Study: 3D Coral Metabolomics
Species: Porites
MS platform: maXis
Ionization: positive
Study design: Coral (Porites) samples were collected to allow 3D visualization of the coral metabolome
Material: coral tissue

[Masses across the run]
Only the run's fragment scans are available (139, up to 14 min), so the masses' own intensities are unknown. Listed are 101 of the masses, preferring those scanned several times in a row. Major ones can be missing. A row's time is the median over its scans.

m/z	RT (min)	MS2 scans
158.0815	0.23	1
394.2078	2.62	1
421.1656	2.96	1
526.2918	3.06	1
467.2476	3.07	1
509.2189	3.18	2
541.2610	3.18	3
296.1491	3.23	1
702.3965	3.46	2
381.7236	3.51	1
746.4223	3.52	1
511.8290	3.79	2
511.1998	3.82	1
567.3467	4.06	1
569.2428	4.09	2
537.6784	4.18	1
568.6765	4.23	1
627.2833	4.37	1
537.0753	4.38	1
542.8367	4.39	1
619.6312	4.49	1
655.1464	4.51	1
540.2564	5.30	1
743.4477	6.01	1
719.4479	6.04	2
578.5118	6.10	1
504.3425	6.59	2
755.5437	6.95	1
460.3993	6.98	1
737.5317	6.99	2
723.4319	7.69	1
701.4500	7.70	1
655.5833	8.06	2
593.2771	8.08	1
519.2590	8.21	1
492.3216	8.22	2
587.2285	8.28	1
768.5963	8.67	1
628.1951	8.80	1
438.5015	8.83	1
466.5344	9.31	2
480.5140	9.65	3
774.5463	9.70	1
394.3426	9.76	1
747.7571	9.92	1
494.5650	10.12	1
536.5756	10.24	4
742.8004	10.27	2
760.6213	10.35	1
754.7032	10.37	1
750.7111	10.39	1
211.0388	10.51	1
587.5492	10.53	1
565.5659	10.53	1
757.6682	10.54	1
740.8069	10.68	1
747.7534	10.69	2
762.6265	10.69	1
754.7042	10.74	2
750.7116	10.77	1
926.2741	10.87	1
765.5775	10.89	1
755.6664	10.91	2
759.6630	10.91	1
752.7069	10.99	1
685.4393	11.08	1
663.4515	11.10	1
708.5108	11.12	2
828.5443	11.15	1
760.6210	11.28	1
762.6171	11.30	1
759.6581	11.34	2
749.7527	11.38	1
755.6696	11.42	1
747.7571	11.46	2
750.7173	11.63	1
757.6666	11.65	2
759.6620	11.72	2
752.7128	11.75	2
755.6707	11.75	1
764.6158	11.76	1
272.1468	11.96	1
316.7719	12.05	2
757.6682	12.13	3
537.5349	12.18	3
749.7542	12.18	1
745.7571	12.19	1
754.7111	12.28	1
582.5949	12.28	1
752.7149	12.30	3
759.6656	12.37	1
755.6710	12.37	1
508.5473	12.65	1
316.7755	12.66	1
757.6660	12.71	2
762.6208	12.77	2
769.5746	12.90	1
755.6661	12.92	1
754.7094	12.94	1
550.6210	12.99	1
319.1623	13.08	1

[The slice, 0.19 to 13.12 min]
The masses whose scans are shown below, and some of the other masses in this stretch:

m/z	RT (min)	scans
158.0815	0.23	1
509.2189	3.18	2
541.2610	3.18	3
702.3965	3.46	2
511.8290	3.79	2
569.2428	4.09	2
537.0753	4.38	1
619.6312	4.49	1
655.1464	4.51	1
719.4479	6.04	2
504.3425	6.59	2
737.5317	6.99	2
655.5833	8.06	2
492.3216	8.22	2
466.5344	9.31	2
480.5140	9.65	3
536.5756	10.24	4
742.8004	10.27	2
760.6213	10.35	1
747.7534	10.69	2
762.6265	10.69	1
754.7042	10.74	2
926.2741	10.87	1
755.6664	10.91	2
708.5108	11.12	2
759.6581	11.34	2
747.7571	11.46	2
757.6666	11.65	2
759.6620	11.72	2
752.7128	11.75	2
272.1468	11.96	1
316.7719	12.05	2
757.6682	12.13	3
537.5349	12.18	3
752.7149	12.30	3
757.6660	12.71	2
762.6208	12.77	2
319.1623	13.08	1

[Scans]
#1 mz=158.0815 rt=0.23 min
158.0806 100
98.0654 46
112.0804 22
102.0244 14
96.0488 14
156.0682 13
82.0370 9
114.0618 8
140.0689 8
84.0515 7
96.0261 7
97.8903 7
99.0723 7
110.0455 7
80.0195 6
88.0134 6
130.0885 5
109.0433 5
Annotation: Best ion formula, uncertain: C7H12NO3+. Much of the strong signal is not assigned to this ion.

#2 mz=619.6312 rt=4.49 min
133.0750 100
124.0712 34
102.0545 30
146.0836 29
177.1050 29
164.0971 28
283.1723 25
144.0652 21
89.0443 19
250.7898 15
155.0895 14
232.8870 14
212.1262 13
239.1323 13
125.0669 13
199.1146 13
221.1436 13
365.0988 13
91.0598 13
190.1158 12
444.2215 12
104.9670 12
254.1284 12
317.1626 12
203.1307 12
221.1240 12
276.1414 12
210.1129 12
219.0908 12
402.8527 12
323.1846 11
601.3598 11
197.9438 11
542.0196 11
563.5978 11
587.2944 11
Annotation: Fragments with one fitting formula: 144.0652 C6H10NO3+, 102.0545 C4H8NO2+. No formula scored well. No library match.

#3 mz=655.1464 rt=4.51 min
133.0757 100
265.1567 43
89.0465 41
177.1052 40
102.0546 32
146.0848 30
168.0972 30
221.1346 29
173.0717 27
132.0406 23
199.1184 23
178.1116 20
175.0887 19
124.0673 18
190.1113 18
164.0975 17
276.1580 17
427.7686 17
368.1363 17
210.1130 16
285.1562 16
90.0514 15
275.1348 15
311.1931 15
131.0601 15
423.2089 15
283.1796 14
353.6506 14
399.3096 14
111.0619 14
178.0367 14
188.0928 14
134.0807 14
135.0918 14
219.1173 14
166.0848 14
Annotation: Fragments with one fitting formula: 133.0757 C8H9N2+, 131.0601 C8H7N2+, 102.0546 C4H8NO2+. No formula scored well. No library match.

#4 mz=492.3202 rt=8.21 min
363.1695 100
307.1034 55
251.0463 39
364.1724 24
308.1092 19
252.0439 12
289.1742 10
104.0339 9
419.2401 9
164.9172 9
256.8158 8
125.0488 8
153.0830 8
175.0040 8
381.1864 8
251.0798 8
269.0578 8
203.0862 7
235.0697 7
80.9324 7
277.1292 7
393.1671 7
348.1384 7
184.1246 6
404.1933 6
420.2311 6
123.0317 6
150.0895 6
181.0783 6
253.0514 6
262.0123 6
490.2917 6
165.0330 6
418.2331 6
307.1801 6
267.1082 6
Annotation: Best ion formula, uncertain: C30H42N3O3+. Confidence 0.60.
Fragment ions: 420.2311 C25H30N3O3+ loss of C5H12; 363.1695 C22H23N2O3+; 307.1801 C20H23N2O+; 251.0798 C15H11N2O2+; 203.0862 C16H11+; 104.0339 C3H6NO3+

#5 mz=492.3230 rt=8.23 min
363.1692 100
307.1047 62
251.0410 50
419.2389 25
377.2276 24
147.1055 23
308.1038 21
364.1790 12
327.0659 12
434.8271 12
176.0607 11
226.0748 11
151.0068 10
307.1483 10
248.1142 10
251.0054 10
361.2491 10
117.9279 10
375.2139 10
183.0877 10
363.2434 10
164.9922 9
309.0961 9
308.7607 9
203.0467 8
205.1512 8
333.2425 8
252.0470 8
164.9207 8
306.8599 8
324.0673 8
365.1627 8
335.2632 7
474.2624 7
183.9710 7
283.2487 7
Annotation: Best ion formula, uncertain: C30H42N3O3+. This scan alone may not settle the call. Confidence 0.76.
Fragment ions: 377.2276 C29H29+; 363.2434 C24H31N2O+; 363.1692 C22H23N2O3+; 361.2491 C21H33N2O3+; 333.2425 C21H33O3+; 308.1038 C17H14N3O3+; 203.0467 C10H7N2O3+

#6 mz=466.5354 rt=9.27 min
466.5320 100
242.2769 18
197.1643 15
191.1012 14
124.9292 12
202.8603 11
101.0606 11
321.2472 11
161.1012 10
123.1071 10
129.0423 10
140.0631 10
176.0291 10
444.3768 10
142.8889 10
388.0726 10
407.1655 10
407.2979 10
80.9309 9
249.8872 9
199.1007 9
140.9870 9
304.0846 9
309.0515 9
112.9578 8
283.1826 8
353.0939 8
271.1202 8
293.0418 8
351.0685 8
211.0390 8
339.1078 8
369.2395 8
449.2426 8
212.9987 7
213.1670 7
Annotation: Best ion formula, uncertain: C32H68N+. This scan alone may not settle the call. Much of the strong signal is not assigned to this ion.

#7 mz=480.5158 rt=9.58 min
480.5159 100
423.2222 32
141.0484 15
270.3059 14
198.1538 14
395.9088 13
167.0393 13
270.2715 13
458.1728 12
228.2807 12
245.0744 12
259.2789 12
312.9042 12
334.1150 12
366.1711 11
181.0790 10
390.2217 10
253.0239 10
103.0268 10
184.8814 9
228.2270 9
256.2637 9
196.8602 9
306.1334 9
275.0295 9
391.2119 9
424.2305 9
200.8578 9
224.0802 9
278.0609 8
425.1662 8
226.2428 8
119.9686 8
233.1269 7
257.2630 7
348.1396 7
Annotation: Best ion formula, uncertain: C32H66NO+. This scan alone may not settle the call. Much of the strong signal is not assigned to this ion.

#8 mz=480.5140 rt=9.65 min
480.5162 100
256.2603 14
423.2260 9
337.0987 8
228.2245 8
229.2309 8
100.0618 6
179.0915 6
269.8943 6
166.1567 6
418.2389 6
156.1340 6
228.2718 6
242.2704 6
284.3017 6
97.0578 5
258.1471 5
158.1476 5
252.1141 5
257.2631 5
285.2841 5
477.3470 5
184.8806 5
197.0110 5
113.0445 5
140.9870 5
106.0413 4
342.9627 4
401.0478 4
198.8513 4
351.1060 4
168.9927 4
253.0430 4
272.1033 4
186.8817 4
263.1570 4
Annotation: Best ion formula, uncertain: C32H66NO+. This scan alone may not settle the call.

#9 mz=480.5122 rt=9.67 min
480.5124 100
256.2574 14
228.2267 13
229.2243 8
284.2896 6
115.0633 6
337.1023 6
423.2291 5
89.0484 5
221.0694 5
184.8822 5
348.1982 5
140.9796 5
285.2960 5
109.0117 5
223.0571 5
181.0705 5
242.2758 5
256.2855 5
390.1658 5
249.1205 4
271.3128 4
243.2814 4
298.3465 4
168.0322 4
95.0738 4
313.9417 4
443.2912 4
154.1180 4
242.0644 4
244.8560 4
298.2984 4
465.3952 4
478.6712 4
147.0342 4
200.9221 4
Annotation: Best ion formula, uncertain: C32H66NO+. This scan alone may not settle the call.

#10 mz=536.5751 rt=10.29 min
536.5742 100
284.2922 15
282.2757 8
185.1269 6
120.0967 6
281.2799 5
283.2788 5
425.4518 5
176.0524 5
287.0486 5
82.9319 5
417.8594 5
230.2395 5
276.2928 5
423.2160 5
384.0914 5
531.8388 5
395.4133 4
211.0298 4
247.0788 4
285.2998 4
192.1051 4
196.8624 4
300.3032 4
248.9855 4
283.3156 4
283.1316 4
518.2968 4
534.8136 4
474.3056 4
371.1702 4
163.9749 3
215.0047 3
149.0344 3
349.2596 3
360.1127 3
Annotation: Best ion formula, uncertain: C36H74NO+.

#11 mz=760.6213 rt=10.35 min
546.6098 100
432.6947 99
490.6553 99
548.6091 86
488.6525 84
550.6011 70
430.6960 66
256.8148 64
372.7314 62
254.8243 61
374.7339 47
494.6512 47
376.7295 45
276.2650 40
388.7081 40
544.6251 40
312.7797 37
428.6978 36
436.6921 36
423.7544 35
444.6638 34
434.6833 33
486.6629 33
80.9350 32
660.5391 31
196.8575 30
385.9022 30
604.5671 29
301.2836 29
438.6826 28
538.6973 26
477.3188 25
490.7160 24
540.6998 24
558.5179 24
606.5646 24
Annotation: Best ion formula, uncertain: C43H87NO7P+. Much of the strong signal is not assigned to this ion.

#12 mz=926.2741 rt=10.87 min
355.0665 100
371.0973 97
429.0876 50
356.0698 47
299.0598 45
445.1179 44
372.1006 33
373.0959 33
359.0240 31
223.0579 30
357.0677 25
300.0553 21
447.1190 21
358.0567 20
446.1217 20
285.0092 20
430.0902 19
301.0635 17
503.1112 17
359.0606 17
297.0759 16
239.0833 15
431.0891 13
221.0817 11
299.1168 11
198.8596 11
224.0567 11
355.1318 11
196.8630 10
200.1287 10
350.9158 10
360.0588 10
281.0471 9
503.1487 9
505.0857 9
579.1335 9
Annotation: Likely siloxane background ion. Confidence 0.95.

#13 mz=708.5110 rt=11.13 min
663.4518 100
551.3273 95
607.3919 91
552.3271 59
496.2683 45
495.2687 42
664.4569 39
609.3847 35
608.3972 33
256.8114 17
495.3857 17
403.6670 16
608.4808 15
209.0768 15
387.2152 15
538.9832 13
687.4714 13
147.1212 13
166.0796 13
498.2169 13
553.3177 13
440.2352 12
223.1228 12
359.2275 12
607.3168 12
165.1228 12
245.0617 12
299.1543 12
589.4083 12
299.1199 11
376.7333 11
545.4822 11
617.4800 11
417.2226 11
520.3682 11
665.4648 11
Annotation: Mass differences fit C2H7N to 663.4518. Fragments with one fitting formula: 165.1228 C6H17N2O3+. No formula scored well. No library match.

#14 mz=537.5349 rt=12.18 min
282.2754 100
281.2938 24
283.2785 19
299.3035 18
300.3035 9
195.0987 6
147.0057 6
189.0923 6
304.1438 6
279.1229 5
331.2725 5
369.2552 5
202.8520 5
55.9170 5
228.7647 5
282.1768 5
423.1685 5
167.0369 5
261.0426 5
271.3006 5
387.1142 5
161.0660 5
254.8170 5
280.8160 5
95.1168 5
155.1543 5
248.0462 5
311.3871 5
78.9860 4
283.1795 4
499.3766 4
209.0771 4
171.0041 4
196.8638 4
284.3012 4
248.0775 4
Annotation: C34H69N2O2+; most likely C34H68N2O2 as [M+H]+. No structure assigned. Much of the strong signal is not assigned to this ion.

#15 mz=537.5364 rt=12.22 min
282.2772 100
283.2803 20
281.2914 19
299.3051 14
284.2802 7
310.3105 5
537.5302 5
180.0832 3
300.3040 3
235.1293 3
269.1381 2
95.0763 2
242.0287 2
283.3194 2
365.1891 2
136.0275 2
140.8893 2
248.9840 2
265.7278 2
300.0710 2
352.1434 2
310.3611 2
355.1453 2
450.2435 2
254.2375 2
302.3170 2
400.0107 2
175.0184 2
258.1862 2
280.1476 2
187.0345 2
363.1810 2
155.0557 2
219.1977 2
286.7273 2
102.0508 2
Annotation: C34H69N2O2+; most likely C34H68N2O2 as [M+H]+. No structure assigned. This scan alone may not settle the call. Confidence 0.77.
Structure candidates for C34H68N2O2 [M+H]+, most likely first: 0.27 N-[2-(hexadecanoylamino)ethyl]hexadecanamide, CCCCCCCCCCCCCCCC(=O)NCCNC(=O)CCCCCCCCCCCCCCC; 0.03 2-hexyl-N-[2-(2-hexyldecanoylamino)ethyl]decanamide, CCCCCCCCC(CCCCCC)C(=O)NCCNC(=O)C(CCCCCC)CCCCCCCC; 0.70 none of these
Fragment ions: 537.5302 precursor; 310.3105 C20H40NO+; 299.3051 C18H39N2O+; 282.2772 C18H36NO+

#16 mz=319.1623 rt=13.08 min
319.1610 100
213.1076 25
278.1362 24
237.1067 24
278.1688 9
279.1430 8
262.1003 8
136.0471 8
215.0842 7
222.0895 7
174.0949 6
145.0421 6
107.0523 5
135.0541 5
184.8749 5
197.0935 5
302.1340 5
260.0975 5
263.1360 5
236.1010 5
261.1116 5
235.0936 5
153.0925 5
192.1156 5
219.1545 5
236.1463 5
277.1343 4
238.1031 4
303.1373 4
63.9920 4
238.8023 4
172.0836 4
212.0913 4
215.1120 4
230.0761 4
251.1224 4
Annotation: Candidate ion formulas, none certain: C12H23N4O6+ 0.12. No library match.

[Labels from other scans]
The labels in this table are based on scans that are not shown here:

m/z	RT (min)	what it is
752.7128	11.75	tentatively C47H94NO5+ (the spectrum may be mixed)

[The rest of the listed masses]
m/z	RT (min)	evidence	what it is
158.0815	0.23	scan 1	tentatively C7H12NO3+ (the spectrum may be mixed)
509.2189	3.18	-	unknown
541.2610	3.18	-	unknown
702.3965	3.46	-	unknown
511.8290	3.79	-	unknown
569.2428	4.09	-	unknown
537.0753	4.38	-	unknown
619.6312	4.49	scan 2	unknown
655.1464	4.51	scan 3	unknown
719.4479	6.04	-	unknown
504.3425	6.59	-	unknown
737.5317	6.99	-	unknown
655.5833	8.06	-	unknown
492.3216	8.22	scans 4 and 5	tentatively C30H42N3O3+
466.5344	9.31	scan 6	tentatively C32H68N+ (the spectrum may be mixed)
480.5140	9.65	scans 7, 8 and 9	tentatively C32H66NO+ (the spectrum may be mixed)
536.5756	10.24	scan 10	tentatively C36H74NO+
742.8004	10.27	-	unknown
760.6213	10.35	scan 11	tentatively C43H87NO7P+ (the spectrum may be mixed)
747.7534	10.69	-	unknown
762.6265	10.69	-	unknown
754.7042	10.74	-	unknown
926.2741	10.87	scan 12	probably a siloxane background ion
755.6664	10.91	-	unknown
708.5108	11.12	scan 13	unknown
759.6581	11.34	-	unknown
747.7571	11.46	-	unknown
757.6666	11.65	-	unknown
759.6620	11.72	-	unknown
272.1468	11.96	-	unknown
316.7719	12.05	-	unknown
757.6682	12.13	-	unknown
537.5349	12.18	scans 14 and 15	probably C34H68N2O2 [M+H]+ (the spectrum may be mixed)
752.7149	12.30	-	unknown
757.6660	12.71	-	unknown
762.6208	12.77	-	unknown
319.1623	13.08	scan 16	unknown